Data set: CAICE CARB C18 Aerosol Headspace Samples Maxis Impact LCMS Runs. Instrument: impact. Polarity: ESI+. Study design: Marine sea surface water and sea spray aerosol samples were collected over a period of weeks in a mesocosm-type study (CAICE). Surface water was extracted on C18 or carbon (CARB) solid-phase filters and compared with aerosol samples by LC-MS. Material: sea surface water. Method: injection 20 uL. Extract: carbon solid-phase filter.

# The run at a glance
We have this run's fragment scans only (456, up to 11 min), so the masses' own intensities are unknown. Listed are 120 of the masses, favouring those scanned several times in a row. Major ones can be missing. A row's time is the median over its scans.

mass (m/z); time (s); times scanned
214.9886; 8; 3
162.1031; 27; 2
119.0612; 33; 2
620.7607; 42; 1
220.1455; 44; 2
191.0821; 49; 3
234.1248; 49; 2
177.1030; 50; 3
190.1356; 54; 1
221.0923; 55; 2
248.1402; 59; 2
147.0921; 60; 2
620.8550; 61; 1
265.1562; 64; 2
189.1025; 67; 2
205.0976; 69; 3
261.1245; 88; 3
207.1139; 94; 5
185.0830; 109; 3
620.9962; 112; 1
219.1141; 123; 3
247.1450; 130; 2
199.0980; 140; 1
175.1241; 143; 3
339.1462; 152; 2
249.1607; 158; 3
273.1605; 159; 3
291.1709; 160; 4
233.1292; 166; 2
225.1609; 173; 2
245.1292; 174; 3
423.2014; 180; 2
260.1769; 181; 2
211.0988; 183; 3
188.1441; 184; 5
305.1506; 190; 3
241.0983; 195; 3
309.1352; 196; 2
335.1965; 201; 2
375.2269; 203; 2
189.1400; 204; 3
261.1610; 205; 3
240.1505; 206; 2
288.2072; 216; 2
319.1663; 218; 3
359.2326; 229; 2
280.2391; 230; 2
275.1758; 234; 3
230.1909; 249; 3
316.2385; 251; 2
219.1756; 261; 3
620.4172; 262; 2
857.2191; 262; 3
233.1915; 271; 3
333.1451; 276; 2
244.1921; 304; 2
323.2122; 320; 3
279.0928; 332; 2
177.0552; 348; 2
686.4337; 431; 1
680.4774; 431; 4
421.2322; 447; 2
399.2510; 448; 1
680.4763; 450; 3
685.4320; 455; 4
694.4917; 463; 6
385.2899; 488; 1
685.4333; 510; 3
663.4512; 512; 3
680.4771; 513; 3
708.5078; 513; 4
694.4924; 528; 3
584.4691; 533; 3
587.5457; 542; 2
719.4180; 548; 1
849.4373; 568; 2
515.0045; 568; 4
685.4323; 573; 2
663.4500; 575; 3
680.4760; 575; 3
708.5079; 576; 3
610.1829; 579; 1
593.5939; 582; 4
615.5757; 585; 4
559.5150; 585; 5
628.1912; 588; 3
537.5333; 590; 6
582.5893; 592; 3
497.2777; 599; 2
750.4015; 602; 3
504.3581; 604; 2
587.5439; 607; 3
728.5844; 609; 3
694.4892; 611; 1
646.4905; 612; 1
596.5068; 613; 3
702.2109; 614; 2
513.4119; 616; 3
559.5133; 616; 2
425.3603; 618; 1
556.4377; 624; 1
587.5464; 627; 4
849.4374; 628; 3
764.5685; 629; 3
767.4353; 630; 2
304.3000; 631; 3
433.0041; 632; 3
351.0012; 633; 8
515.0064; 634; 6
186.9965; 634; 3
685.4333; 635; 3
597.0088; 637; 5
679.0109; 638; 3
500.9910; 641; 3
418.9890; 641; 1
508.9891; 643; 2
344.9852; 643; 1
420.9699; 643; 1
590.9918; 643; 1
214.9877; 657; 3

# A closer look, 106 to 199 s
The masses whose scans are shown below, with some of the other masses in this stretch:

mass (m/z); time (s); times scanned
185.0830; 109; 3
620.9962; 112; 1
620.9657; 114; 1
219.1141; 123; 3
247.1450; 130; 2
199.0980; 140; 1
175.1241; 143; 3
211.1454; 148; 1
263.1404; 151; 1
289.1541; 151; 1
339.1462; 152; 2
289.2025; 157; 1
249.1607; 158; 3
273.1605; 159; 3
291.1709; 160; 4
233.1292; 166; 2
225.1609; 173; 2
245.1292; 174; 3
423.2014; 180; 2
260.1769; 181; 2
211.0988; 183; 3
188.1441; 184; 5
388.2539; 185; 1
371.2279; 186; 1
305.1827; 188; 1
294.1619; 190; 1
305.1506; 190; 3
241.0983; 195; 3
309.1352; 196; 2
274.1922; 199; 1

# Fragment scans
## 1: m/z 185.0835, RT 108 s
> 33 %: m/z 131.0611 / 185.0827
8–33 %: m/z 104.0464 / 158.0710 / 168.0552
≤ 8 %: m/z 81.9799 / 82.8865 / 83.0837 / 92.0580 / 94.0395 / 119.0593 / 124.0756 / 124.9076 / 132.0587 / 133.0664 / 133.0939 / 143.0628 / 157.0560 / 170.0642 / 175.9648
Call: Likely formula C10H8N4 ([M+H]+, ion C10H9N4+). A better scan would help confirm this. Confidence 0.76.
Peak formulas, by exact mass:
185.0827: precursor
168.0552: C10H6N3+ (NH3 lost)
158.0710: C9H8N3+ (HCN lost)
131.0611: C8H7N2+ (C2H2N2 lost)
119.0593: C7H7N2+ (C3H2N2 lost)
94.0395: C4H4N3+ (C6H5N lost)
Chance of each structure for C10H8N4 [M+H]+:
0.32 Glu-P-2, Nc1ccc2nc3ccccn3c2n1
0.07 N#Cc1cnn(-c2ccccc2)c1N
0.61 other

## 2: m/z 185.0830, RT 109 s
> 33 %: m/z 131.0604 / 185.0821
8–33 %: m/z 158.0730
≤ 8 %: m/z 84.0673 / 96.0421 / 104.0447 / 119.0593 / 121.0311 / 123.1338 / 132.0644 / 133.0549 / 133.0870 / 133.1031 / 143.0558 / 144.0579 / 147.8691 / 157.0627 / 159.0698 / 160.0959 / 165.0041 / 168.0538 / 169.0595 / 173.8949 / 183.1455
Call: Likely formula C10H8N4 ([M+H]+, ion C10H9N4+). A better scan would help confirm this. Confidence 0.78.
Peak formulas, by exact mass:
185.0821: precursor
168.0538: C10H6N3+ (NH3 lost)
158.0730: C9H8N3+ (HCN lost)
131.0604: C8H7N2+ (C2H2N2 lost)
119.0593: C7H7N2+ (C3H2N2 lost)
Chance of each structure for C10H8N4 [M+H]+:
0.32 Glu-P-2, Nc1ccc2nc3ccccn3c2n1
0.07 N#Cc1cnn(-c2ccccc2)c1N
0.61 other

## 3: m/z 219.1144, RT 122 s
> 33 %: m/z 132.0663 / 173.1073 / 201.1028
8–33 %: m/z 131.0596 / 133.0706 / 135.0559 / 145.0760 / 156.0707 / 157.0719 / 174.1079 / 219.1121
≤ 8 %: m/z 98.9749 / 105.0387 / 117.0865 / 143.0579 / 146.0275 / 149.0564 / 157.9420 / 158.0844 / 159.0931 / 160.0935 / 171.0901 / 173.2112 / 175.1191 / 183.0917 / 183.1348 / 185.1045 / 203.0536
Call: Tentatively 5-(1H-benzimidazol-2-yl)pentanoic acid, O=C(O)CCCCc1nc2ccccc2[nH]1 (C12H14N2O2, [M+H]+). Confidence 0.51. Likely class: Benzimidazoles.
Peak formulas, by exact mass:
219.1121: precursor
201.1028: C12H13N2O+ (H2O lost)
183.0917: C12H11N2+ (2 H2O lost)
173.1073: C11H13N2+ (CH2O2 lost)
171.0901: C11H11N2+ (CH4O2 lost)
159.0931: C10H11N2+ (C2H4O2 lost)
145.0760: C9H9N2+ (C3H6O2 lost)
135.0559: C7H7N2O+ (C5H8O lost)
131.0596: C8H7N2+ (C4H8O2 lost)
Chance of each structure for C12H14N2O2 [M+H]+:
0.51 5-(1H-benzimidazol-2-yl)pentanoic acid, O=C(O)CCCCc1nc2ccccc2[nH]1
0.03 5-pyrazolo[1,5-a]pyridin-2-ylpentanoic acid, O=C(O)CCCCc1cc2ccccn2n1
0.46 other

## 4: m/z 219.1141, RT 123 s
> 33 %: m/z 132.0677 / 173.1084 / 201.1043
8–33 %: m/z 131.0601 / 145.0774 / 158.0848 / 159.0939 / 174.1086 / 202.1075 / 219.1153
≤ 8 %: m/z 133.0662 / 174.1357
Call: Tentatively 5-(1H-benzimidazol-2-yl)pentanoic acid, O=C(O)CCCCc1nc2ccccc2[nH]1 (C12H14N2O2, [M+H]+). Confidence 0.53. Likely class: Benzimidazoles.
Peak formulas, by exact mass:
219.1153: precursor
201.1043: C12H13N2O+ (H2O lost)
173.1084: C11H13N2+ (CH2O2 lost)
145.0774: C9H9N2+ (C3H6O2 lost)
131.0601: C8H7N2+ (C4H8O2 lost)
Chance of each structure for C12H14N2O2 [M+H]+:
0.53 5-(1H-benzimidazol-2-yl)pentanoic acid, O=C(O)CCCCc1nc2ccccc2[nH]1
0.03 5-pyrazolo[1,5-a]pyridin-2-ylpentanoic acid, O=C(O)CCCCc1cc2ccccn2n1
0.44 other

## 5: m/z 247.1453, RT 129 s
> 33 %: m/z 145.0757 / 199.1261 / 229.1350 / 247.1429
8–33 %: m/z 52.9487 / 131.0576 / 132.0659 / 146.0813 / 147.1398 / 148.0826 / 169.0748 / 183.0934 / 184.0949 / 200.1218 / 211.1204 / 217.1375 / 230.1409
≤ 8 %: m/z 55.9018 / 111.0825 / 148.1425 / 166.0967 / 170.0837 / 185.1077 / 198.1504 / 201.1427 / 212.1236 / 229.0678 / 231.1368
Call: Ion formula probably C14H19N2O2+. A better scan would help confirm this. Confidence 0.70.
Peak formulas, by exact mass:
247.1429: precursor
229.1350: C14H17N2O+ (H2O lost)
185.1077: C12H13N2+ (C2H6O2 lost)
183.0934: C12H11N2+
169.0748: C11H9N2+
145.0757: C9H9N2+ (C5H10O2 lost)

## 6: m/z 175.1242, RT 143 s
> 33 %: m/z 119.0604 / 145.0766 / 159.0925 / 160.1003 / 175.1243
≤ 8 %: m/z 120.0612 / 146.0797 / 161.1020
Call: Likely formula C11H14N2 ([M+H]+, ion C11H15N2+). Confidence 0.88.
Peak formulas, by exact mass:
175.1243: precursor
159.0925: C10H11N2+ (CH4 lost)
145.0766: C9H9N2+ (C2H6 lost)
119.0604: C7H7N2+ (C4H8 lost)
Chance of each structure for C11H14N2 [M+H]+:
0.20 2-tert-butyl-1H-benzimidazole, CC(C)(C)c1nc2ccccc2[nH]1
0.80 other

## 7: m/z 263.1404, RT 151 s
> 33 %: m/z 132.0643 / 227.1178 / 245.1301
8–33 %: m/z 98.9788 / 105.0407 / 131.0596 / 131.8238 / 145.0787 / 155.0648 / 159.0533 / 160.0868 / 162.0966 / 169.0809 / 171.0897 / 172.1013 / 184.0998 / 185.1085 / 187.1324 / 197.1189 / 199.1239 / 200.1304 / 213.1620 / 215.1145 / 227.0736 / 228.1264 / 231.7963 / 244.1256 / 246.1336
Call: Ion formula probably C14H19N2O3+. A better scan would help confirm this. Confidence 0.72.
Peak formulas, by exact mass:
245.1301: C14H17N2O2+ (H2O lost)
227.1178: C14H15N2O+ (2 H2O lost)
199.1239: C13H15N2+ (CH2O2 + H2O lost)
197.1189: C11H17O3+ (C3H2N2 lost)
185.1085: C12H13N2+ (C2H6O3 lost)
132.0643: C5H10NO3+ (C9H9N lost)
131.0596: C8H7N2+ (C6H12O3 lost)

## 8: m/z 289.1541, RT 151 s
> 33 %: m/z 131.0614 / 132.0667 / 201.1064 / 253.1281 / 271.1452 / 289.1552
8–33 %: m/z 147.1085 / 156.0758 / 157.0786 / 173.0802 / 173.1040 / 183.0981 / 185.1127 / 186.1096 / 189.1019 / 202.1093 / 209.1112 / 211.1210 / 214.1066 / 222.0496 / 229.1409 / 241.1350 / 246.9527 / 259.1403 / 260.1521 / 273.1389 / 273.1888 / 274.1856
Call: Likely formula C16H20N2O3 ([M+H]+, ion C16H21N2O3+). Confidence 0.82.
Peak formulas, by exact mass:
289.1552: precursor
271.1452: C16H19N2O2+ (H2O lost)
241.1350: C15H17N2O+ (CH4O2 lost)
211.1210: C14H15N2+ (C2H6O3 lost)
189.1019: C11H13N2O+ (C5H8O2 lost)
132.0667: C5H10NO3+ (C11H11N lost)
131.0614: C8H7N2+ (C8H14O3 lost)

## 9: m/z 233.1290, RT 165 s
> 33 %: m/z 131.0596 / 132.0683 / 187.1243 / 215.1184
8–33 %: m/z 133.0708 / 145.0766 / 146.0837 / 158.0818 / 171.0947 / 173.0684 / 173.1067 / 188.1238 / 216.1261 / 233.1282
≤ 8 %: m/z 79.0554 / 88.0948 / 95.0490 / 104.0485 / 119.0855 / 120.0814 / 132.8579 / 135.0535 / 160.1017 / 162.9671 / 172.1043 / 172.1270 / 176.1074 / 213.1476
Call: Likely formula C13H16N2O2 ([M+H]+, ion C13H17N2O2+). Confidence 0.96. Likely class: Benzimidazoles.
Peak formulas, by exact mass:
233.1282: precursor
215.1184: C13H15N2O+ (H2O lost)
187.1243: C12H15N2+ (CH2O2 lost)
176.1074: C11H14NO+ (C2H3NO lost)
173.1067: C11H13N2+ (C2H4O2 lost)
145.0766: C9H9N2+ (C4H8O2 lost)
135.0535: C7H7N2O+ (C6H10O lost)
131.0596: C8H7N2+ (C5H10O2 lost)
120.0814: C8H10N+ (C5H7NO2 lost)
119.0855: C9H11+ (C4H6N2O2 lost)
104.0485: C7H6N+ (C6H11NO2 lost)
95.0490: C6H7O+ (C7H10N2O lost)
79.0554: C6H7+ (C7H10N2O2 lost)
Chance of each structure for C13H16N2O2 [M+H]+:
0.29 Pirmagrel, O=C(O)CCCCCc1cccc2cncn12
0.06 4-(1H-benzimidazol-2-yl)-3,3-dimethylbutanoic acid, CC(C)(CC(=O)O)Cc1nc2ccccc2[nH]1
0.06 6-(1H-benzimidazol-2-yl)hexanoic acid, O=C(O)CCCCCc1nc2ccccc2[nH]1
0.59 other

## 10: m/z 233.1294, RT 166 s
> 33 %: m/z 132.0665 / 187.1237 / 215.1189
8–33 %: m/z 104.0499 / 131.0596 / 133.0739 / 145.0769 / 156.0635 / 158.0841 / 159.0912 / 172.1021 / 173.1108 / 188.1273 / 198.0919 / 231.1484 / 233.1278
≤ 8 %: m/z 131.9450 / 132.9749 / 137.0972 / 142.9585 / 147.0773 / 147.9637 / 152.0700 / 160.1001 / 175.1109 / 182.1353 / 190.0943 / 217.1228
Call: Likely formula C13H16N2O2 ([M+H]+, ion C13H17N2O2+). Confidence 0.95. Likely class: Benzimidazoles.
Peak formulas, by exact mass:
233.1278: precursor
215.1189: C13H15N2O+ (H2O lost)
198.0919: C13H12NO+ (H2O + NH3 lost)
187.1237: C12H15N2+ (CH2O2 lost)
175.1109: C12H15O+ (CH2N2O lost)
159.0912: C10H11N2+ (C3H6O2 lost)
152.0700: C8H10NO2+ (C5H7N lost)
145.0769: C9H9N2+ (C4H8O2 lost)
137.0972: C9H13O+ (C4H4N2O lost)
131.0596: C8H7N2+ (C5H10O2 lost)
104.0499: C7H6N+ (C6H11NO2 lost)
Chance of each structure for C13H16N2O2 [M+H]+:
0.29 Pirmagrel, O=C(O)CCCCCc1cccc2cncn12
0.06 4-(1H-benzimidazol-2-yl)-3,3-dimethylbutanoic acid, CC(C)(CC(=O)O)Cc1nc2ccccc2[nH]1
0.06 6-(1H-benzimidazol-2-yl)hexanoic acid, O=C(O)CCCCCc1nc2ccccc2[nH]1
0.59 other

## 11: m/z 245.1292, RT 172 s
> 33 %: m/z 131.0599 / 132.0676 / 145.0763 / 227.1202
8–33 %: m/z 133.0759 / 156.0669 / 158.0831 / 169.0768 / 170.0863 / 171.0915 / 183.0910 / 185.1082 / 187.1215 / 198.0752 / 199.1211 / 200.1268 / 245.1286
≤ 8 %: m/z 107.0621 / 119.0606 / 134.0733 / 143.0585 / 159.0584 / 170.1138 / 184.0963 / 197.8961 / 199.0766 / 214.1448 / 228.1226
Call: Likely formula C14H16N2O2 ([M+H]+, ion C14H17N2O2+). Confidence 0.83.
Peak formulas, by exact mass:
245.1286: precursor
227.1202: C14H15N2O+ (H2O lost)
199.1211: C13H15N2+ (CH2O2 lost)
199.0766: C13H11O2+ (CH6N2 lost)
187.1215: C12H15N2+ (C2H2O2 lost)
185.1082: C12H13N2+ (C2H4O2 lost)
183.0910: C12H11N2+ (C2H6O2 lost)
171.0915: C11H11N2+ (C3H6O2 lost)
169.0768: C11H9N2+ (C3H8O2 lost)
145.0763: C9H9N2+ (C5H8O2 lost)
143.0585: C9H7N2+ (C5H10O2 lost)
133.0759: C8H9N2+ (C6H8O2 lost)
131.0599: C8H7N2+ (C6H10O2 lost)
119.0606: C7H7N2+ (C7H10O2 lost)
107.0621: C6H7N2+ (C8H10O2 lost)

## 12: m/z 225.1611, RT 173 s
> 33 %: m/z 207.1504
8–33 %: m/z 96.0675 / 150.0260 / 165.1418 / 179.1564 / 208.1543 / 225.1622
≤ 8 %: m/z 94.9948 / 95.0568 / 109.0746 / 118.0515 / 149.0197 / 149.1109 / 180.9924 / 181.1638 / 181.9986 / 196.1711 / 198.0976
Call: Likely formula C12H20N2O2 ([M+H]+, ion C12H21N2O2+). A better scan would help confirm this. Confidence 0.77.
Peak formulas, by exact mass:
225.1622: precursor
207.1504: C12H19N2O+ (H2O lost)
179.1564: C11H19N2+ (CH2O2 lost)
109.0746: C6H9N2+ (C6H12O2 lost)

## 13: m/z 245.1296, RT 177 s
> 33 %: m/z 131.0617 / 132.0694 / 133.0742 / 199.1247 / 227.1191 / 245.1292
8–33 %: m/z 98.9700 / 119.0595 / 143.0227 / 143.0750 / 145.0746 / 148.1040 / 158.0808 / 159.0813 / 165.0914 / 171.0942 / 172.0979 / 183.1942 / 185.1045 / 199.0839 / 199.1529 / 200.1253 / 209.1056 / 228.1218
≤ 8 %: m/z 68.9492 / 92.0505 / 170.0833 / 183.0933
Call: Ion formula probably C14H17N2O2+. Confidence 0.58.
Peak formulas, by exact mass:
245.1292: precursor
227.1191: C14H15N2O+ (H2O lost)
209.1056: C14H13N2+ (2 H2O lost)
199.1247: C13H15N2+ (CH2O2 lost)
183.0933: C12H11N2+ (C2H6O2 lost)
165.0914: C10H13O2+ (C4H4N2 lost)
145.0746: C9H9N2+ (C5H8O2 lost)
133.0742: C8H9N2+ (C6H8O2 lost)
131.0617: C8H7N2+ (C6H10O2 lost)
119.0595: C7H7N2+ (C7H10O2 lost)
92.0505: C6H6N+ (C8H11NO2 lost)

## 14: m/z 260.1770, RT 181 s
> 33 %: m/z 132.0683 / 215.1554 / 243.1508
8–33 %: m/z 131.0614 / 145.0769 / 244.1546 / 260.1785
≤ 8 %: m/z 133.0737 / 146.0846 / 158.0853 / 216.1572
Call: Likely formula C15H21N3O ([M+H]+, ion C15H22N3O+). Confidence 0.99.
Peak formulas, by exact mass:
260.1785: precursor
243.1508: C15H19N2O+ (NH3 lost)
215.1554: C14H19N2+ (CH3NO lost)
145.0769: C9H9N2+ (C6H13NO lost)
131.0614: C8H7N2+ (C7H15NO lost)
Chance of each structure for C15H21N3O [M+H]+:
0.18 NC(=O)CCCCCCCc1nc2ccccc2[nH]1 (in silico)
0.82 other

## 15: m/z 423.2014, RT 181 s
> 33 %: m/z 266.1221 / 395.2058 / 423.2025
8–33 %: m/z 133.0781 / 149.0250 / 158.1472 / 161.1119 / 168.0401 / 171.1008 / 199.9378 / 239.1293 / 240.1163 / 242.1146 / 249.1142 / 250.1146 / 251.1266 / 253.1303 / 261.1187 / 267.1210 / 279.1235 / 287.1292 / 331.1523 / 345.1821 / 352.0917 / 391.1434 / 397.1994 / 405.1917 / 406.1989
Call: Formula C24H24F2N4O ([M+H]+), rings plus double bonds: 14. No structure assigned.
Peak formulas, by exact mass:
423.2025: precursor
405.1917: C24H23F2N4+ (H2O lost)
395.2058: C23H25F2N4+ (CO lost)
279.1235: C16H15N4O+ (C8H10F2 lost)
261.1187: C15H15F2N2+ (C9H10N2O lost)
250.1146: C13H14F2N3+ (C11H11NO lost)
240.1163: C16H15FN+ (C8H10FN3O lost)
161.1119: C9H15F2+
133.0781: C5H10FN2O+

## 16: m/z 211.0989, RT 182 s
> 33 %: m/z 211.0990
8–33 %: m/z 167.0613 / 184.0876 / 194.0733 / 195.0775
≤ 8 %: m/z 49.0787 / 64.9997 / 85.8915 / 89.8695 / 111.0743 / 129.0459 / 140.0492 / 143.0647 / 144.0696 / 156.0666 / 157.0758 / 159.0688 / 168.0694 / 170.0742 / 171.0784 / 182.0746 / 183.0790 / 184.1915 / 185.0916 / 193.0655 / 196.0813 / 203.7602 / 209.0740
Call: [M+H]+ of C12H10N4; a weak lead is 2,3-Phenazinediamine, Nc1cc2nc3ccccc3nc2cc1N or something close to it. Confidence 0.56. Likely class: Diazanaphthalenes.
Peak formulas, by exact mass:
211.0990: precursor
194.0733: C12H8N3+ (NH3 lost)
184.0876: C11H10N3+ (HCN lost)
167.0613: C11H7N2+ (CH4N2 lost)
157.0758: C10H9N2+ (C2H2N2 lost)
140.0492: C10H6N+ (C2H5N3 lost)
129.0459: C8H5N2+ (C4H6N2 lost)
Chance of each structure for C12H10N4 [M+H]+:
0.47 2,3-Phenazinediamine, Nc1cc2nc3ccccc3nc2cc1N
0.05 phenazine-2,8-diamine, Nc1ccc2nc3ccc(N)cc3nc2c1
0.05 phenazine-2,7-diamine, Nc1ccc2nc3cc(N)ccc3nc2c1
0.03 phenazine-1,3-diamine, Nc1cc(N)c2nc3ccccc3nc2c1
0.40 other

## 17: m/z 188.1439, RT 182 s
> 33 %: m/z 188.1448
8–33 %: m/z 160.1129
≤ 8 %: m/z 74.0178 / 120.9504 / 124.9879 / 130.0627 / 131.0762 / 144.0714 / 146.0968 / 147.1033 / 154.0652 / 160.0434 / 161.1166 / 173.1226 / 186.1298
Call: Likely formula C13H17N ([M+H]+, ion C13H18N+). A better scan would help confirm this. Confidence 0.76.
Peak formulas, by exact mass:
188.1448: precursor
160.1129: C11H14N+ (C2H4 lost)
146.0968: C10H12N+ (C3H6 lost)
Chance of each structure for C13H17N [M+H]+:
0.12 1,2,3,4,5,6,7,8-octahydroacridine, c1c2c(nc3c1CCCC3)CCCC2
0.88 other

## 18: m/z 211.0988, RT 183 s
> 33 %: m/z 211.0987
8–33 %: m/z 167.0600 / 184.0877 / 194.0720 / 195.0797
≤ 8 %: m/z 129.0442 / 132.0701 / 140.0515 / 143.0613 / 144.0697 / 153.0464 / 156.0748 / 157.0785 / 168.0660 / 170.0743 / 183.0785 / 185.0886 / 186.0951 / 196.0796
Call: [M+H]+ of C12H10N4; a weak lead is 2,3-Phenazinediamine, Nc1cc2nc3ccccc3nc2cc1N or something close to it. Confidence 0.56. Likely class: Diazanaphthalenes.
Peak formulas, by exact mass:
211.0987: precursor
194.0720: C12H8N3+ (NH3 lost)
184.0877: C11H10N3+ (HCN lost)
167.0600: C11H7N2+ (CH4N2 lost)
143.0613: C9H7N2+ (C3H4N2 lost)
129.0442: C8H5N2+ (C4H6N2 lost)
Chance of each structure for C12H10N4 [M+H]+:
0.47 2,3-Phenazinediamine, Nc1cc2nc3ccccc3nc2cc1N
0.05 phenazine-2,8-diamine, Nc1ccc2nc3ccc(N)cc3nc2c1
0.05 phenazine-2,7-diamine, Nc1ccc2nc3cc(N)ccc3nc2c1
0.03 phenazine-1,3-diamine, Nc1cc(N)c2nc3ccccc3nc2c1
0.40 other

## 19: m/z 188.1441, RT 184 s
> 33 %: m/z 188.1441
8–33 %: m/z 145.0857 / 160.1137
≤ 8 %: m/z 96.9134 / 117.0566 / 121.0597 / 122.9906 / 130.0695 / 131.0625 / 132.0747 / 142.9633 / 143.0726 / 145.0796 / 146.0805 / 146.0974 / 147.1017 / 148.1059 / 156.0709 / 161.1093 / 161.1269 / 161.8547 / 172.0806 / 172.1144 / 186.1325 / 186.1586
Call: Composition C13H18N+; not identified further. A better scan would help confirm this.

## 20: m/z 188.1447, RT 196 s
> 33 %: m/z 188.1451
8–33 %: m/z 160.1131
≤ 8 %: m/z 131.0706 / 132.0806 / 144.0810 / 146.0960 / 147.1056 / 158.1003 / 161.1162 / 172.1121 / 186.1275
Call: Likely formula C13H17N ([M+H]+, ion C13H18N+). Confidence 0.98.
Peak formulas, by exact mass:
188.1451: precursor
172.1121: C12H14N+ (CH4 lost)
160.1131: C11H14N+ (C2H4 lost)
146.0960: C10H12N+ (C3H6 lost)
144.0810: C10H10N+ (C3H8 lost)
132.0806: C9H10N+ (C4H8 lost)
Chance of each structure for C13H17N [M+H]+:
0.13 9-methyl-2,3,5,6,7,8-hexahydro-1H-cyclopenta[b]quinoline, Cc1c2c(nc3c1CCC3)CCCC2
0.13 1,2,3,4,5,6,7,8-octahydroacridine, c1c2c(nc3c1CCCC3)CCCC2
0.05 7-methyl-1-azatricyclo[7.3.1.05,13]trideca-5,7,9(13)-triene, Cc1cc2c3c(c1)CCCN3CCC2
0.69 other

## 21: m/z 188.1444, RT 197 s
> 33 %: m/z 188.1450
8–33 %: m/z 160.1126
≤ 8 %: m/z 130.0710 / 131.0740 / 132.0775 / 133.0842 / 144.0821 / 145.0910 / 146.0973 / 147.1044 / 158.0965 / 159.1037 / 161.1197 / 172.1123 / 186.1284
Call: Likely formula C13H17N ([M+H]+, ion C13H18N+). Confidence 0.95.
Peak formulas, by exact mass:
188.1450: precursor
172.1123: C12H14N+ (CH4 lost)
160.1126: C11H14N+ (C2H4 lost)
158.0965: C11H12N+ (C2H6 lost)
146.0973: C10H12N+ (C3H6 lost)
144.0821: C10H10N+ (C3H8 lost)
Chance of each structure for C13H17N [M+H]+:
0.12 9-methyl-2,3,5,6,7,8-hexahydro-1H-cyclopenta[b]quinoline, Cc1c2c(nc3c1CCC3)CCCC2
0.12 1,2,3,4,5,6,7,8-octahydroacridine, c1c2c(nc3c1CCCC3)CCCC2
0.05 7-methyl-1-azatricyclo[7.3.1.05,13]trideca-5,7,9(13)-triene, Cc1cc2c3c(c1)CCCN3CCC2
0.71 other

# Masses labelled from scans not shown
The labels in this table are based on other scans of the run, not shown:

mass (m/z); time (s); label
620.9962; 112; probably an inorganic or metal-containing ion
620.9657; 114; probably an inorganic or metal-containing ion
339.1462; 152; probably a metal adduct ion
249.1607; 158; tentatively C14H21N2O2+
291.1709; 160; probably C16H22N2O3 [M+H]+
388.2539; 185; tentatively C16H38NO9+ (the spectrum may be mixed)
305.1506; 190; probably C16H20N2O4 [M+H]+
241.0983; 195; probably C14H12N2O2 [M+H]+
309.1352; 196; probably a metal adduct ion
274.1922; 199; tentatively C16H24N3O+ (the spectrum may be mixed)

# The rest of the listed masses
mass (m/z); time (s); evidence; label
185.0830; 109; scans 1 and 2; probably C10H8N4 [M+H]+
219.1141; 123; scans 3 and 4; tentatively 5-(1H-benzimidazol-2-yl)pentanoic acid, C12H14N2O2 [M+H]+
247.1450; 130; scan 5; tentatively C14H19N2O2+
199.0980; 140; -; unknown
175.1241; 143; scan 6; probably C11H14N2 [M+H]+
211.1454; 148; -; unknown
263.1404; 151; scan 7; tentatively C14H19N2O3+
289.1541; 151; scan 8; probably C16H20N2O3 [M+H]+
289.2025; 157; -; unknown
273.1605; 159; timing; probably [M+H-H2O]+ of the molecule that gives 291.1709 (C16H22N2O3)
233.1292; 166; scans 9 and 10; probably C13H16N2O2 [M+H]+
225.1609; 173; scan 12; probably C12H20N2O2 [M+H]+
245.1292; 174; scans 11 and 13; probably C14H16N2O2 [M+H]+
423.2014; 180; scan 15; probably C24H24F2N4O [M+H]+
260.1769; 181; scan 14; probably C15H21N3O [M+H]+
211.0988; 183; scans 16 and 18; tentatively 2,3-Phenazinediamine or an isomer, C12H10N4 [M+H]+
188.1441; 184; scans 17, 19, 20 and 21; probably C13H17N [M+H]+
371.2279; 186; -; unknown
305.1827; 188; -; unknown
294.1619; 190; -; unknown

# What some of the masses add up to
- At 160 s, 2 masses probably come from one molecule, C16H22N2O3: 291.1709 [M+H]+ and 273.1605 [M+H-H2O]+.